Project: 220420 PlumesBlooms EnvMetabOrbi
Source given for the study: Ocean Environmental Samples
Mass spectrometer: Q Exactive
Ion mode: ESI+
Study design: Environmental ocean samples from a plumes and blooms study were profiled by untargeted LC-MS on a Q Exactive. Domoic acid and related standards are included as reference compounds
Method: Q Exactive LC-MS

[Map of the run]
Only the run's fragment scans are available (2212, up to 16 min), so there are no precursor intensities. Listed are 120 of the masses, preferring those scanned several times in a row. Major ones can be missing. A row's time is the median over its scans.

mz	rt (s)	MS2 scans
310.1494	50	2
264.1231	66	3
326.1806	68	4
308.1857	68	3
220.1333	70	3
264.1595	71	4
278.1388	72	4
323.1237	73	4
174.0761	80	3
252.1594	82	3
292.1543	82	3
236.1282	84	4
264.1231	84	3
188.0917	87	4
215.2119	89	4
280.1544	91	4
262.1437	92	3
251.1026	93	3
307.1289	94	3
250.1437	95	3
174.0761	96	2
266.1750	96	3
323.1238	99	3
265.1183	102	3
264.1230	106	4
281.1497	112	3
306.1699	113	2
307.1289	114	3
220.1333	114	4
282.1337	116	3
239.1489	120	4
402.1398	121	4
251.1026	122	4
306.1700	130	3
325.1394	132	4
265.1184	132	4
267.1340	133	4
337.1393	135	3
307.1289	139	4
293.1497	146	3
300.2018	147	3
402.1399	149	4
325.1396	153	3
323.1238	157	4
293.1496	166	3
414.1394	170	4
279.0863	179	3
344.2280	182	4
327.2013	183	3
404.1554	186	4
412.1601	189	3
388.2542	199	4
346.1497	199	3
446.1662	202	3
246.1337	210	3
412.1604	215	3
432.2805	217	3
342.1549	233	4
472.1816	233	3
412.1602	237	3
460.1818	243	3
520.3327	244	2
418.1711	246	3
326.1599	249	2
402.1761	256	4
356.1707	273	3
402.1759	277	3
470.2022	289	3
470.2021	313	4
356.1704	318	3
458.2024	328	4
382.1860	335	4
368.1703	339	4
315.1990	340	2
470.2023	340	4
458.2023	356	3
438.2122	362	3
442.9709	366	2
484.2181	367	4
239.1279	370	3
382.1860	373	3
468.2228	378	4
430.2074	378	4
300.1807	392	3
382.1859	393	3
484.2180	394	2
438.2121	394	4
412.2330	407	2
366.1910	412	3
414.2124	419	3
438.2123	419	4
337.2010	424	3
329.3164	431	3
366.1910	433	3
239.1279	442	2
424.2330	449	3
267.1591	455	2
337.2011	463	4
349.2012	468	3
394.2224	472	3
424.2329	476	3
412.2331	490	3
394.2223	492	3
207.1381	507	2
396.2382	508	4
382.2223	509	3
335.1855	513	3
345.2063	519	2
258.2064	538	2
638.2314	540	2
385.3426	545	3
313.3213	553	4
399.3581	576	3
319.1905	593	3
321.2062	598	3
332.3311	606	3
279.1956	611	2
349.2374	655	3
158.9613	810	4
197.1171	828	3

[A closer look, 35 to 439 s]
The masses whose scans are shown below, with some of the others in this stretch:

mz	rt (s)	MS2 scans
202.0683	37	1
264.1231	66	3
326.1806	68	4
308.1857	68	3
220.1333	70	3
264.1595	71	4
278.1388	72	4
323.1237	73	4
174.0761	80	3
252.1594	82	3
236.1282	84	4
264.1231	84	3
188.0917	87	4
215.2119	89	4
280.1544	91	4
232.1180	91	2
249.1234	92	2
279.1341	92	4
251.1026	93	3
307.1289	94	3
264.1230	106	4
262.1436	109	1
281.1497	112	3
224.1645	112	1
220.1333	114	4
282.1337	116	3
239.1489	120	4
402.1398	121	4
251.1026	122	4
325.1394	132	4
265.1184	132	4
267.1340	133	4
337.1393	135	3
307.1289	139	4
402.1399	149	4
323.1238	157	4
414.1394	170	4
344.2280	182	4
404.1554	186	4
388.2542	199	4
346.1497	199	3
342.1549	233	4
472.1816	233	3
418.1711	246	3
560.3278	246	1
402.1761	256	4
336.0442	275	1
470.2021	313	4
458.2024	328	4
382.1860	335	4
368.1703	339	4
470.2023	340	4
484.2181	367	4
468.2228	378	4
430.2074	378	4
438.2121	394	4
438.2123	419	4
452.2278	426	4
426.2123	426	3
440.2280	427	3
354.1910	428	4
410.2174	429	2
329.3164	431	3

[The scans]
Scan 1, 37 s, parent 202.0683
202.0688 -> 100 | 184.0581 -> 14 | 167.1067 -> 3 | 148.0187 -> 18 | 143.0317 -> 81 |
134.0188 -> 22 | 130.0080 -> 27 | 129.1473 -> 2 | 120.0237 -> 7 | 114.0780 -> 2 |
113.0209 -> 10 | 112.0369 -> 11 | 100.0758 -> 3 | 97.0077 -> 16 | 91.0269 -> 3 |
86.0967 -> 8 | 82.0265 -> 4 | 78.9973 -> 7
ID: Tentatively Glucosamine, NC1C(O)OC(CO)C(O)C1O (C6H13NO5, [M+Na]+). (p = 0.57). Likely class: Organooxygen compounds.
Chance of each structure for C6H13NO5 [M+Na]+: Glucosamine, NC1C(O)OC(CO)C(O)C1O (57%); 2-amino-3,4,5,6-tetrahydroxyhexanal, NC(C=O)C(O)C(O)C(O)CO (10%); other (33%)
Fragment ions: 202.0688 C6H13NNaO5+ precursor; 184.0581 C6H11NNaO4+ (H2O lost); 143.0317 C4H8NaO4+ (C2H5NO lost); 113.0209 C3H6NaO3+ (C3H7NO2 lost); 112.0369 C3H7NNaO2+ (C3H6O3 lost); 82.0265 C2H5NNaO+ (C4H8O4 lost)

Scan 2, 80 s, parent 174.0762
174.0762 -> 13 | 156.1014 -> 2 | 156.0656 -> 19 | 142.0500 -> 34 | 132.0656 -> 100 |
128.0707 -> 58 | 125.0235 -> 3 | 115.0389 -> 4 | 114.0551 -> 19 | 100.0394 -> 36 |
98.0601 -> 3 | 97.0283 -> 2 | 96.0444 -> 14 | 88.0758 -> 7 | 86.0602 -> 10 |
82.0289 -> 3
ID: Ion C7H12NO4+, likely [M+H]+ of C7H11NO4; structure open. (p = 0.99). Likely class: Carboxylic acids and derivatives.
Fragment ions: 174.0762 C7H12NO4+ precursor; 156.0656 C7H10NO3+ (H2O lost); 142.0500 C6H8NO3+ (CH4O lost); 132.0656 C5H10NO3+ (C2H2O lost); 128.0707 C6H10NO2+ (CH2O2 lost); 114.0551 C5H8NO2+ (C2H4O2 lost); 100.0394 C4H6NO2+ (C3H6O2 lost); 96.0444 C5H6NO+ (C2H6O3 lost); 88.0758 C4H10NO+ (C3H2O3 lost); 86.0602 C4H8NO+ (C3H4O3 lost)

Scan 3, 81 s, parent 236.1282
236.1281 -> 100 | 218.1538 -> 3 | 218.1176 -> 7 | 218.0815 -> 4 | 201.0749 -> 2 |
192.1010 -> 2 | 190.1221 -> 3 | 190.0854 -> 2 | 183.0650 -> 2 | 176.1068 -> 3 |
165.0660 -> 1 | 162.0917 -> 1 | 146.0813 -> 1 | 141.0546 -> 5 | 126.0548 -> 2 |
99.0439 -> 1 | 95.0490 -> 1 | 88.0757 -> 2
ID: The ion is C13H18NO3+. (p = 1.00).
Fragment ions: 236.1281 C13H18NO3+ precursor; 218.1176 C13H16NO2+ (H2O lost); 190.1221 C12H16NO+ (CH2O2 lost); 190.0854 C11H12NO2+ (C2H6O lost); 176.1068 C11H14NO+ (C2H4O2 lost); 162.0917 C10H12NO+ (C3H6O2 lost); 146.0813 C6H12NO3+ (C7H6 lost); 141.0546 C7H9O3+ (C6H9N lost); 126.0548 C6H8NO2+ (C7H10O lost); 99.0439 C5H7O2+ (C8H11NO lost); 95.0490 C6H7O+ (C7H11NO2 lost); 88.0757 C4H10NO+ (C9H8O2 lost)

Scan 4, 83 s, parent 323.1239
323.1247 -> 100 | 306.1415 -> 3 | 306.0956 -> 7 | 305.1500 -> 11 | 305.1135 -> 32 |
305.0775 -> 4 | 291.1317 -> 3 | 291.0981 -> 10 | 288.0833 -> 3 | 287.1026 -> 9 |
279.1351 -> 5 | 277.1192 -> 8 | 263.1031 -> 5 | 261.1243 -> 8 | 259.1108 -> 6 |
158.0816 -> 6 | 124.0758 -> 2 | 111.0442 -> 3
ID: The ion is C15H19N2O6+. (p = 0.99).
Fragment ions: 323.1247 C15H19N2O6+ precursor; 305.1135 C15H17N2O5+ (H2O lost); 291.0981 C14H15N2O5+ (CH4O lost); 287.1026 C15H15N2O4+ (2 H2O lost); 277.1192 C14H17N2O4+ (CH2O2 lost); 263.1031 C13H15N2O4+ (C2H4O2 lost); 261.1243 C14H17N2O3+ (CH2O3 lost); 158.0816 C7H12NO3+ (C8H7NO3 lost); 124.0758 C7H10NO+ (C8H9NO5 lost); 111.0442 C6H7O2+

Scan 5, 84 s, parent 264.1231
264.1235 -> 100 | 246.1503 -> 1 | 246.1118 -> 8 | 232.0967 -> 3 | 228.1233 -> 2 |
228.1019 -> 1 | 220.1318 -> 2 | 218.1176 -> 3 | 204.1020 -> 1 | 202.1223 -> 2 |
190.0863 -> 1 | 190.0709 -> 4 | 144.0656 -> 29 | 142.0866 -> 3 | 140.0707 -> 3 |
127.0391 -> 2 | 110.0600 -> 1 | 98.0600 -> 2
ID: The ion is C14H18NO4+. (p = 1.00).
Fragment ions: 264.1235 C14H18NO4+ precursor; 246.1118 C14H16NO3+ (H2O lost); 232.0967 C13H14NO3+ (CH4O lost); 228.1019 C14H14NO2+ (2 H2O lost); 218.1176 C13H16NO2+ (CH2O2 lost); 204.1020 C12H14NO2+ (C2H4O2 lost); 202.1223 C13H16NO+ (CH2O3 lost); 190.0863 C11H12NO2+ (C3H6O2 lost); 144.0656 C6H10NO3+ (C8H8O lost); 142.0866 C7H12NO2+ (C7H6O2 lost); 140.0707 C7H10NO2+ (C7H8O2 lost); 127.0391 C6H7O3+ (C8H11NO lost); 110.0600 C6H8NO+ (C8H10O3 lost); 98.0600 C5H8NO+ (C9H10O3 lost)

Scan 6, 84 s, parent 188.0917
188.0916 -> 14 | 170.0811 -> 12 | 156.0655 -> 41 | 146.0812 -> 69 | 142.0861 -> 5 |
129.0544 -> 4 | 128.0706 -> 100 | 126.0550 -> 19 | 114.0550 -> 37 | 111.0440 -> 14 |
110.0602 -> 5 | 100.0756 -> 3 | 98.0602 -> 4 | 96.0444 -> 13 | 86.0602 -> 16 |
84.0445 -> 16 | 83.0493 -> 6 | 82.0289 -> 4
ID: The ion is C8H14NO4+. (p = 1.00). Likely class: Organooxygen compounds.
Fragment ions: 188.0916 C8H14NO4+ precursor; 170.0811 C8H12NO3+ (H2O lost); 156.0655 C7H10NO3+ (CH4O lost); 146.0812 C6H12NO3+ (C2H2O lost); 142.0861 C7H12NO2+ (CH2O2 lost); 128.0706 C6H10NO2+ (C2H4O2 lost); 126.0550 C6H8NO2+ (C2H6O2 lost); 114.0550 C5H8NO2+ (C3H6O2 lost); 111.0440 C6H7O2+ (C2H7NO2 lost); 110.0602 C6H8NO+ (C2H6O3 lost); 98.0602 C5H8NO+ (C3H6O3 lost); 96.0444 C5H6NO+ (C3H8O3 lost); 86.0602 C4H8NO+ (C4H6O3 lost); 84.0445 C4H6NO+ (C4H8O3 lost); 83.0493 C5H7O+ (C3H7NO3 lost)

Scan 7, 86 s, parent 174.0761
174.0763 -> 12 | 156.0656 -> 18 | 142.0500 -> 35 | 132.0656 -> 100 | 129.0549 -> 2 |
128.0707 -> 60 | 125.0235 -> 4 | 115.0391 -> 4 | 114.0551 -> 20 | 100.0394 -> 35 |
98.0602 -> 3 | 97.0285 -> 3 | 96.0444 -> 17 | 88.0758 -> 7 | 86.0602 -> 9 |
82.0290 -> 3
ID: Ion C7H12NO4+, likely [M+H]+ of C7H11NO4; structure open. (p = 0.99). Likely class: Carboxylic acids and derivatives.
Fragment ions: 174.0763 C7H12NO4+ precursor; 156.0656 C7H10NO3+ (H2O lost); 142.0500 C6H8NO3+ (CH4O lost); 132.0656 C5H10NO3+ (C2H2O lost); 128.0707 C6H10NO2+ (CH2O2 lost); 114.0551 C5H8NO2+ (C2H4O2 lost); 100.0394 C4H6NO2+ (C3H6O2 lost); 96.0444 C5H6NO+ (C2H6O3 lost); 88.0758 C4H10NO+ (C3H2O3 lost); 86.0602 C4H8NO+ (C3H4O3 lost)

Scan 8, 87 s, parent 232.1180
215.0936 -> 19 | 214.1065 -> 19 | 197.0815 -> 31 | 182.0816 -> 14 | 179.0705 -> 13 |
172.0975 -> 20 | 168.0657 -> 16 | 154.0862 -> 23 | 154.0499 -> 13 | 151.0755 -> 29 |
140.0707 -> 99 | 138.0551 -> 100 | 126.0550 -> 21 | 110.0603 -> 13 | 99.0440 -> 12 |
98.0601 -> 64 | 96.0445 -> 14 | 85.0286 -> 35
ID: The ion is C10H18NO5+. (p = 1.00).
Fragment ions: 214.1065 C10H16NO4+ (H2O lost); 197.0815 C10H13O4+ (H2O + NH3 lost); 182.0816 C9H12NO3+; 179.0705 C10H11O3+ (2 H2O + NH3 lost); 172.0975 C8H14NO3+ (C2H4O2 lost); 168.0657 C8H10NO3+; 154.0862 C8H12NO2+ (C2H6O3 lost); 154.0499 C7H8NO3+; 151.0755 C9H11O2+; 140.0707 C7H10NO2+ (C3H8O3 lost); 138.0551 C7H8NO2+; 126.0550 C6H8NO2+ (C4H10O3 lost); 110.0603 C6H8NO+ (C4H10O4 lost); 99.0440 C5H7O2+ (C5H11NO3 lost); 98.0601 C5H8NO+ (C5H10O4 lost); 96.0445 C5H6NO+ (C5H12O4 lost); 85.0286 C4H5O2+ (C6H13NO3 lost)

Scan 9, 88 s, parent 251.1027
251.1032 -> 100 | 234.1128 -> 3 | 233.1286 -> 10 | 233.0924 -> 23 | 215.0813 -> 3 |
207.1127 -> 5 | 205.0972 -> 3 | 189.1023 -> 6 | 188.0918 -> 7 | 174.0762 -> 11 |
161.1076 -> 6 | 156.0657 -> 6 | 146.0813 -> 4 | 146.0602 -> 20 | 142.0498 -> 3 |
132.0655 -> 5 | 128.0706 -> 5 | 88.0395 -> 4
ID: The ion is C12H15N2O4+. (p = 0.99).
Fragment ions: 251.1032 C12H15N2O4+ precursor; 233.0924 C12H13N2O3+ (H2O lost); 215.0813 C12H11N2O2+ (2 H2O lost); 207.1127 C11H15N2O2+ (CO2 lost); 205.0972 C11H13N2O2+ (CH2O2 lost); 189.1023 C11H13N2O+ (CH2O3 lost); 174.0762 C7H12NO4+ (C5H3N lost); 161.1076 C10H13N2+ (C2H2O4 lost); 156.0657 C7H10NO3+ (C5H5NO lost); 146.0813 C6H12NO3+ (C6H3NO lost); 146.0602 C9H8NO+ (C3H7NO3 lost); 142.0498 C6H8NO3+ (C6H7NO lost); 132.0655 C5H10NO3+ (C7H5NO lost); 128.0706 C6H10NO2+ (C6H5NO2 lost); 88.0395 C3H6NO2+ (C9H9NO2 lost)

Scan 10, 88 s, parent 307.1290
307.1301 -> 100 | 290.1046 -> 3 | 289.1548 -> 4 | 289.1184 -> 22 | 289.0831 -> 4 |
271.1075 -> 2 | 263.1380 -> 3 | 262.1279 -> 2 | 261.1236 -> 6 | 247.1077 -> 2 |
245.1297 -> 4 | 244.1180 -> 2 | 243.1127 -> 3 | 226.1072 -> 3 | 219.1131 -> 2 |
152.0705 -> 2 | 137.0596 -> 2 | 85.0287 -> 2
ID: The ion is C15H19N2O5+. (p = 1.00).
Fragment ions: 307.1301 C15H19N2O5+ precursor; 289.1184 C15H17N2O4+ (H2O lost); 271.1075 C15H15N2O3+ (2 H2O lost); 261.1236 C14H17N2O3+ (CH2O2 lost); 247.1077 C13H15N2O3+ (C2H4O2 lost); 243.1127 C14H15N2O2+ (CH2O2 + H2O lost); 226.1072 C11H16NO4+ (C4H3NO lost); 219.1131 C12H15N2O2+ (C3H4O3 lost); 152.0705 C8H10NO2+ (C7H9NO3 lost); 137.0596 C8H9O2+ (C7H10N2O3 lost); 85.0287 C4H5O2+

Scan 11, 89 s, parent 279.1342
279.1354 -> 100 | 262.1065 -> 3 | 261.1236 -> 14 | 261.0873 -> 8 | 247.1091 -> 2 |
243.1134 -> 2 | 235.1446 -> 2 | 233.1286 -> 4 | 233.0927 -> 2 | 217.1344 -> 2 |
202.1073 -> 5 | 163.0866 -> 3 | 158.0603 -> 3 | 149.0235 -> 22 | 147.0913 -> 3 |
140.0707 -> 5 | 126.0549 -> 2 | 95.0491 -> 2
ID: The ion is C14H19N2O4+. (p = 0.94).
Fragment ions: 279.1354 C14H19N2O4+ precursor; 261.1236 C14H17N2O3+ (H2O lost); 243.1134 C14H15N2O2+ (2 H2O lost); 235.1446 C13H19N2O2+ (CO2 lost); 233.1286 C13H17N2O2+ (CH2O2 lost); 233.0927 C12H13N2O3+ (C2H6O lost); 217.1344 C13H17N2O+ (CH2O3 lost); 202.1073 C9H16NO4+ (C5H3N lost); 163.0866 C9H11N2O+ (C5H8O3 lost); 158.0603 C10H8NO+ (C4H11NO3 lost); 149.0235 C8H5O3+ (C6H14N2O lost); 147.0913 C9H11N2+ (C5H8O4 lost); 140.0707 C7H10NO2+ (C7H9NO2 lost); 126.0549 C6H8NO2+ (C8H11NO2 lost); 95.0491 C6H7O+ (C8H12N2O3 lost)

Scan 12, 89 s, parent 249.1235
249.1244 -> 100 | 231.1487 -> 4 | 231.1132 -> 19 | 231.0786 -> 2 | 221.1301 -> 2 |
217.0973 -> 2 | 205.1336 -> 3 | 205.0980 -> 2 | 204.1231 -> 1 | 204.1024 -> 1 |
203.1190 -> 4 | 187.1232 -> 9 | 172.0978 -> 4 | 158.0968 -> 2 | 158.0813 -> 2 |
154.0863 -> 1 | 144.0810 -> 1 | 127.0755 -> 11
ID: The ion is C13H17N2O3+. (p = 1.00).
Fragment ions: 249.1244 C13H17N2O3+ precursor; 231.1132 C13H15N2O2+ (H2O lost); 217.0973 C12H13N2O2+ (CH4O lost); 205.1336 C12H17N2O+ (CO2 lost); 205.0980 C11H13N2O2+ (C2H4O lost); 204.1024 C12H14NO2+ (CH3NO lost); 203.1190 C12H15N2O+ (CH2O2 lost); 187.1232 C12H15N2+ (CH2O3 lost); 172.0978 C8H14NO3+ (C5H3N lost); 158.0968 C11H12N+ (C2H5NO3 lost); 158.0813 C7H12NO3+ (C6H5N lost); 154.0863 C8H12NO2+ (C5H5NO lost); 144.0810 C10H10N+ (C3H7NO3 lost); 127.0755 C7H11O2+ (C6H6N2O lost)

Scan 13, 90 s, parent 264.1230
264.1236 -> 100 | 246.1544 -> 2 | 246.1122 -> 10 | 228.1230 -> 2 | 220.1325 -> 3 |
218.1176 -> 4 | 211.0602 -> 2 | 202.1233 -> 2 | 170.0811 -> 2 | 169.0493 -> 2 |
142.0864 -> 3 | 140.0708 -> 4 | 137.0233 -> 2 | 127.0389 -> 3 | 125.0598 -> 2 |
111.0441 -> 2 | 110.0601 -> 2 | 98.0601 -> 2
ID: The ion is C14H18NO4+. (p = 0.99).
Fragment ions: 264.1236 C14H18NO4+ precursor; 246.1122 C14H16NO3+ (H2O lost); 220.1325 C13H18NO2+ (CO2 lost); 218.1176 C13H16NO2+ (CH2O2 lost); 202.1233 C13H16NO+ (CH2O3 lost); 170.0811 C8H12NO3+ (C6H6O lost); 169.0493 C8H9O4+ (C6H9N lost); 142.0864 C7H12NO2+ (C7H6O2 lost); 140.0708 C7H10NO2+ (C7H8O2 lost); 137.0233 C7H5O3+ (C7H13NO lost); 127.0389 C6H7O3+ (C8H11NO lost); 125.0598 C7H9O2+ (C7H9NO2 lost); 111.0441 C6H7O2+ (C8H11NO2 lost); 110.0601 C6H8NO+ (C8H10O3 lost); 98.0601 C5H8NO+ (C9H10O3 lost)

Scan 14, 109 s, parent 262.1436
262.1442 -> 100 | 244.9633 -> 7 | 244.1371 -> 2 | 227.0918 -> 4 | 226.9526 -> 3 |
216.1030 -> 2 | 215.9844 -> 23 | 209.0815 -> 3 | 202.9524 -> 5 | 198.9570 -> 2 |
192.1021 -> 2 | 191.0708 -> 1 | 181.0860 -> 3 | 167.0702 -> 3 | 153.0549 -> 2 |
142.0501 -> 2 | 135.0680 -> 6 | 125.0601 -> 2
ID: Best ion formula, uncertain: C15H20NO3+. This scan alone may not settle the call.

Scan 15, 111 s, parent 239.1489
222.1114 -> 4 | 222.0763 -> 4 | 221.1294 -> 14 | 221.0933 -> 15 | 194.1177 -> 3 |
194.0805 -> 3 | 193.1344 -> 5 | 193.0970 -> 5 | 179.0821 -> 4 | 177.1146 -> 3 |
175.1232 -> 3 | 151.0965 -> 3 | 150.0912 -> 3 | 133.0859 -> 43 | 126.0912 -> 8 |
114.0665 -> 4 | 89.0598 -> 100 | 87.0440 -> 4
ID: By mass alone: 133.0859 C6H13O3+, 126.0912 C7H12NO+, 89.0598 C4H9O2+. Often a marker: 133.0859 (polyethylene glycol unit), 89.0598 (polyethylene glycol unit); isomers are possible. Formula candidates: C10H23O6+, score 0.35. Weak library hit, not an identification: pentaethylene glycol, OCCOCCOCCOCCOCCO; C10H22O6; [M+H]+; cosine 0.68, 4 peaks.

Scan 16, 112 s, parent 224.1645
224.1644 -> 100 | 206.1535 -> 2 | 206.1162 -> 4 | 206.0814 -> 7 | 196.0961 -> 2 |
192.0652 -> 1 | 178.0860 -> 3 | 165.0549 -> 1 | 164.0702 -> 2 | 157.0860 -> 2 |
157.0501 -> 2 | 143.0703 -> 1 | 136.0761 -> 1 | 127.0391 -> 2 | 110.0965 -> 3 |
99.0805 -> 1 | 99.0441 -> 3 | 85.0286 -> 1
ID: Best ion formula, uncertain: C13H22NO2+. This spectrum alone may not be enough to confirm it.

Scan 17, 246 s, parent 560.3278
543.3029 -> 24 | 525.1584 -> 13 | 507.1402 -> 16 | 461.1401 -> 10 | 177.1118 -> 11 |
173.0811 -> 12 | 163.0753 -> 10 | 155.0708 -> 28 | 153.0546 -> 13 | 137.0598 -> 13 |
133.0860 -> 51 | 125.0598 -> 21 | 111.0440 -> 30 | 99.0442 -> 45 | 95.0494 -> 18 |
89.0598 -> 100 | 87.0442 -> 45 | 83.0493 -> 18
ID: Ion C24H50NO13+, likely [M+NH4]+ of C24H46O13; structure open. (p = 0.90).
Fragment ions: 543.3029 C24H47O13+ (NH3 lost); 177.1118 C8H17O4+; 173.0811 C8H13O4+; 163.0753 C10H11O2+; 155.0708 C8H11O3+; 153.0546 C8H9O3+; 137.0598 C8H9O2+; 133.0860 C6H13O3+; 125.0598 C7H9O2+; 111.0440 C6H7O2+; 99.0442 C5H7O2+; 95.0494 C6H7O+; 89.0598 C4H9O2+; 87.0442 C4H7O2+; 83.0493 C5H7O+

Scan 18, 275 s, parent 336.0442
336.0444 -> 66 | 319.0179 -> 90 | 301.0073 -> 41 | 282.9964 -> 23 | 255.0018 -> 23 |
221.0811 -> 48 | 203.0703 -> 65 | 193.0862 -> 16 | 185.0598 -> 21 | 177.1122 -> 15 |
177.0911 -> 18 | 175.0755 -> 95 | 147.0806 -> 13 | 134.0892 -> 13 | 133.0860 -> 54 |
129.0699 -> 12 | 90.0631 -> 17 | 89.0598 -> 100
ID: Ion C12H19BrNO5+, likely [M+NH4]+ of C12H15BrO5; structure open. (p = 0.96).
Fragment ions: 336.0444 C12H19BrNO5+ precursor; 319.0179 C12H16BrO5+ (NH3 lost); 301.0073 C12H14BrO4+ (H2O + NH3 lost); 282.9964 C12H12BrO3+ (2 H2O + NH3 lost); 255.0018 C11H12BrO2+; 193.0862 C11H13O3+; 177.1122 C8H17O4+ (C4H2BrNO lost); 177.0911 C11H13O2+; 175.0755 C11H11O2+; 147.0806 C10H11O+; 133.0860 C6H13O3+; 129.0699 C10H9+; 89.0598 C4H9O2+

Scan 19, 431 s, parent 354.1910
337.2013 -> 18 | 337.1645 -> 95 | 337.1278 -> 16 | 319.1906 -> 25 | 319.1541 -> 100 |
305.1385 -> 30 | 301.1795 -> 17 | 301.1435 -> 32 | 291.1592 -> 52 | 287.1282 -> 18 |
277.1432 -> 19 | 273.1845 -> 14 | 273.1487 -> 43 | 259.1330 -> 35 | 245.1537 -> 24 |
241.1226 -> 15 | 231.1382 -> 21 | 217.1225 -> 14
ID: Ion C18H28NO6+, likely [M+NH4]+ of C18H24O6; structure open. (p = 0.97).
Fragment ions: 337.1645 C18H25O6+ (NH3 lost); 319.1541 C18H23O5+ (H2O + NH3 lost); 305.1385 C17H21O5+; 301.1435 C18H21O4+ (2 H2O + NH3 lost); 291.1592 C17H23O4+ (CH5NO2 lost); 287.1282 C17H19O4+; 277.1432 C16H21O4+ (C2H7NO2 lost); 273.1487 C17H21O3+; 259.1330 C16H19O3+; 245.1537 C16H21O2+ (C2H7NO4 lost); 241.1226 C16H17O2+; 231.1382 C15H19O2+ (C3H9NO4 lost); 217.1225 C14H17O2+ (C4H11NO4 lost)

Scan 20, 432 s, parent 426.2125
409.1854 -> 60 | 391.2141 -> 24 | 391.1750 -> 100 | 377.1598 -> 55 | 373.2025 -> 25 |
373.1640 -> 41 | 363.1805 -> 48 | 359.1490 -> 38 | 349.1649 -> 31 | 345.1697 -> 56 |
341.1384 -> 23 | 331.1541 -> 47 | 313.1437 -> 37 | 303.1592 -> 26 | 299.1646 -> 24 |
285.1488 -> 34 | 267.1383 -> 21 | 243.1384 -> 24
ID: Ion C21H32NO8+, likely [M+NH4]+ of C21H28O8; structure open. (p = 0.96).
Fragment ions: 409.1854 C21H29O8+ (NH3 lost); 391.1750 C21H27O7+ (H2O + NH3 lost); 377.1598 C20H25O7+; 373.1640 C21H25O6+ (2 H2O + NH3 lost); 363.1805 C20H27O6+ (CH5NO2 lost); 359.1490 C20H23O6+; 349.1649 C19H25O6+ (C2H7NO2 lost); 345.1697 C20H25O5+; 341.1384 C20H21O5+; 331.1541 C19H23O5+; 313.1437 C19H21O4+; 303.1592 C18H23O4+ (C3H9NO4 lost); 299.1646 C19H23O3+; 285.1488 C18H21O3+; 267.1383 C18H19O2+; 243.1384 C16H19O2+ (C5H13NO6 lost)

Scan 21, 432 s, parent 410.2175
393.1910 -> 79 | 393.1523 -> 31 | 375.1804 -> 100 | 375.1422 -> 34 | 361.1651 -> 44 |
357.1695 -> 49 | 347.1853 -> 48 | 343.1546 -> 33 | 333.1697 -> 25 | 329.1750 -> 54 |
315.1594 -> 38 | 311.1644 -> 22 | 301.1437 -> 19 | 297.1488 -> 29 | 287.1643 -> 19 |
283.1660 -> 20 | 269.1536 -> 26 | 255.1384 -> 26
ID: Ion C21H32NO7+, likely [M+NH4]+ of C21H28O7; structure open. (p = 0.97).
Fragment ions: 393.1910 C21H29O7+ (NH3 lost); 375.1804 C21H27O6+ (H2O + NH3 lost); 361.1651 C20H25O6+; 357.1695 C21H25O5+ (2 H2O + NH3 lost); 347.1853 C20H27O5+ (CH5NO2 lost); 343.1546 C20H23O5+; 333.1697 C19H25O5+ (C2H7NO2 lost); 329.1750 C20H25O4+; 315.1594 C19H23O4+; 311.1644 C20H23O3+; 301.1437 C18H21O4+; 297.1488 C19H21O3+; 287.1643 C18H23O3+ (C3H9NO4 lost); 269.1536 C18H21O2+

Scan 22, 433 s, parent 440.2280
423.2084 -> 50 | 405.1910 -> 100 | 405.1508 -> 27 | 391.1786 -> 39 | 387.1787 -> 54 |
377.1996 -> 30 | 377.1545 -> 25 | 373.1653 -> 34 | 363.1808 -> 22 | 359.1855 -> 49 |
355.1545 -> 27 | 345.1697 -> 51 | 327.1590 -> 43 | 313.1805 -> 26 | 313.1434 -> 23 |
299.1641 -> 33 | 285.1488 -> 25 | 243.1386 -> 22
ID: Ion C22H34NO8+, likely [M+NH4]+ of C22H30O8; structure open. (p = 0.96).
Fragment ions: 405.1910 C22H29O7+ (H2O + NH3 lost); 373.1653 C21H25O6+; 363.1808 C20H27O6+ (C2H7NO2 lost); 359.1855 C21H27O5+; 355.1545 C21H23O5+; 345.1697 C20H25O5+; 327.1590 C20H23O4+; 313.1805 C20H25O3+; 313.1434 C19H21O4+; 299.1641 C19H23O3+; 243.1386 C16H19O2+ (C6H15NO6 lost)

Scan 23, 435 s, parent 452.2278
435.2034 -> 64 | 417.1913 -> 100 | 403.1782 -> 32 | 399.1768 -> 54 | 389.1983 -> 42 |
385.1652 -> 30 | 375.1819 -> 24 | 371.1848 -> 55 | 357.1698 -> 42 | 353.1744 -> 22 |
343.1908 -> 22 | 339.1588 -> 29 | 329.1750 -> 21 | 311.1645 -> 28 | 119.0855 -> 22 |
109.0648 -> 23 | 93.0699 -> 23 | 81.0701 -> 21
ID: Ion C23H34NO8+, likely [M+NH4]+ of C23H30O8; structure open. (p = 0.97).
Fragment ions: 417.1913 C23H29O7+ (H2O + NH3 lost); 385.1652 C22H25O6+; 371.1848 C22H27O5+; 357.1698 C21H25O5+; 353.1744 C22H25O4+; 343.1908 C21H27O4+ (C2H7NO4 lost); 339.1588 C21H23O4+; 329.1750 C20H25O4+ (C3H9NO4 lost); 311.1645 C20H23O3+; 119.0855 C9H11+; 109.0648 C7H9O+; 93.0699 C7H9+; 81.0701 C6H9+

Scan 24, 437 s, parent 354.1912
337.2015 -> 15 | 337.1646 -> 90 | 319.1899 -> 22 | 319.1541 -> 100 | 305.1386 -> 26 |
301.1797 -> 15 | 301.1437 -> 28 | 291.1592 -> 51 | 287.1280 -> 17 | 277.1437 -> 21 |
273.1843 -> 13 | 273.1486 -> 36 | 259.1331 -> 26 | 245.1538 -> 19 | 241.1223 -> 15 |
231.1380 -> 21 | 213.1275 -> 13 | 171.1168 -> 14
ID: Ion C18H28NO6+, likely [M+NH4]+ of C18H24O6; structure open. (p = 0.97).
Fragment ions: 337.1646 C18H25O6+ (NH3 lost); 319.1541 C18H23O5+ (H2O + NH3 lost); 305.1386 C17H21O5+; 301.1437 C18H21O4+ (2 H2O + NH3 lost); 291.1592 C17H23O4+ (CH5NO2 lost); 287.1280 C17H19O4+; 277.1437 C16H21O4+ (C2H7NO2 lost); 273.1486 C17H21O3+; 259.1331 C16H19O3+; 245.1538 C16H21O2+ (C2H7NO4 lost); 241.1223 C16H17O2+; 231.1380 C15H19O2+ (C3H9NO4 lost); 213.1275 C15H17O+; 171.1168 C13H15+ (C5H13NO6 lost)

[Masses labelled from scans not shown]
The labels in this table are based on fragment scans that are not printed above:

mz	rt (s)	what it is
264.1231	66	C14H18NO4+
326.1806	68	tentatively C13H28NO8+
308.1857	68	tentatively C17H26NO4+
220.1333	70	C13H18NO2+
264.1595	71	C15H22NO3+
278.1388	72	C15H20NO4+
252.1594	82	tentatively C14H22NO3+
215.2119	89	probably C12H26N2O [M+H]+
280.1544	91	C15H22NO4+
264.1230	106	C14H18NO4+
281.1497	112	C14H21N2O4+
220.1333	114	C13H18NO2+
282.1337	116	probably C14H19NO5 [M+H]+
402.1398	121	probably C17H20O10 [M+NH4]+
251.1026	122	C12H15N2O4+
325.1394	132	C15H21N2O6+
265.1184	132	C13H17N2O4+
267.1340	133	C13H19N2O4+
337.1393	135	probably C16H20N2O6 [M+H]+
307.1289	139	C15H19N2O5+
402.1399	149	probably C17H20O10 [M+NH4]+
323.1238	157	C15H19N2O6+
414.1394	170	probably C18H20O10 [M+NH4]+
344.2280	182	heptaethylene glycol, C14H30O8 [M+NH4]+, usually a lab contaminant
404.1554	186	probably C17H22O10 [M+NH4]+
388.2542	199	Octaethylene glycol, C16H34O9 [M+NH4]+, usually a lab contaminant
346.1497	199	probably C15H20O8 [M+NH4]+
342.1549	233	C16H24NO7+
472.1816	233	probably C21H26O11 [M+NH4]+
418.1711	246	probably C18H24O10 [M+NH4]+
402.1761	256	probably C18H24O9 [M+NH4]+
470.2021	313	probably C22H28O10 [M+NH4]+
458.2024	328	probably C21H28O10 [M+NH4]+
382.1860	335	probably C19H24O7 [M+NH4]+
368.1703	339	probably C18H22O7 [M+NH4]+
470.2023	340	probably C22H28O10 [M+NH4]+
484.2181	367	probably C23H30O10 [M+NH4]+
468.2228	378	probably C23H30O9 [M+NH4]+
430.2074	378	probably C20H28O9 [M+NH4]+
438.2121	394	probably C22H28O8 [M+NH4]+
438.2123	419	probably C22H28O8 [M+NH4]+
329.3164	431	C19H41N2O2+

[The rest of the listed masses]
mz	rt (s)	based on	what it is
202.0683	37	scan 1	tentatively Glucosamine, C6H13NO5 [M+Na]+
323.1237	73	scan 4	C15H19N2O6+
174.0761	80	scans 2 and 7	probably C7H11NO4 [M+H]+
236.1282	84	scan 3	C13H18NO3+
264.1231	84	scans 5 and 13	C14H18NO4+
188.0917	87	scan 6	C8H14NO4+
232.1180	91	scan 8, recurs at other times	C10H18NO5+ (perhaps background, or a peak's tail)
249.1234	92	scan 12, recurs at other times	C13H17N2O3+ (perhaps background, or a peak's tail)
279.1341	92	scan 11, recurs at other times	C14H19N2O4+ (perhaps background, or a peak's tail)
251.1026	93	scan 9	C12H15N2O4+
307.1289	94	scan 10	C15H19N2O5+
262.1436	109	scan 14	tentatively C15H20NO3+
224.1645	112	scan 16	tentatively C13H22NO2+
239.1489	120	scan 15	no label
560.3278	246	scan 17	probably C24H46O13 [M+NH4]+
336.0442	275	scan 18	probably C12H15BrO5 [M+NH4]+
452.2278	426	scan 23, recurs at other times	probably C23H30O8 [M+NH4]+ (perhaps background, or a peak's tail)
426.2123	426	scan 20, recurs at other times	probably C21H28O8 [M+NH4]+ (perhaps background, or a peak's tail)
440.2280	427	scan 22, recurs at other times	probably C22H30O8 [M+NH4]+ (perhaps background, or a peak's tail)
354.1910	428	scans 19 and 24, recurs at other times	probably C18H24O6 [M+NH4]+ (perhaps background, or a peak's tail)
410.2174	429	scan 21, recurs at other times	probably C21H28O7 [M+NH4]+ (perhaps background, or a peak's tail)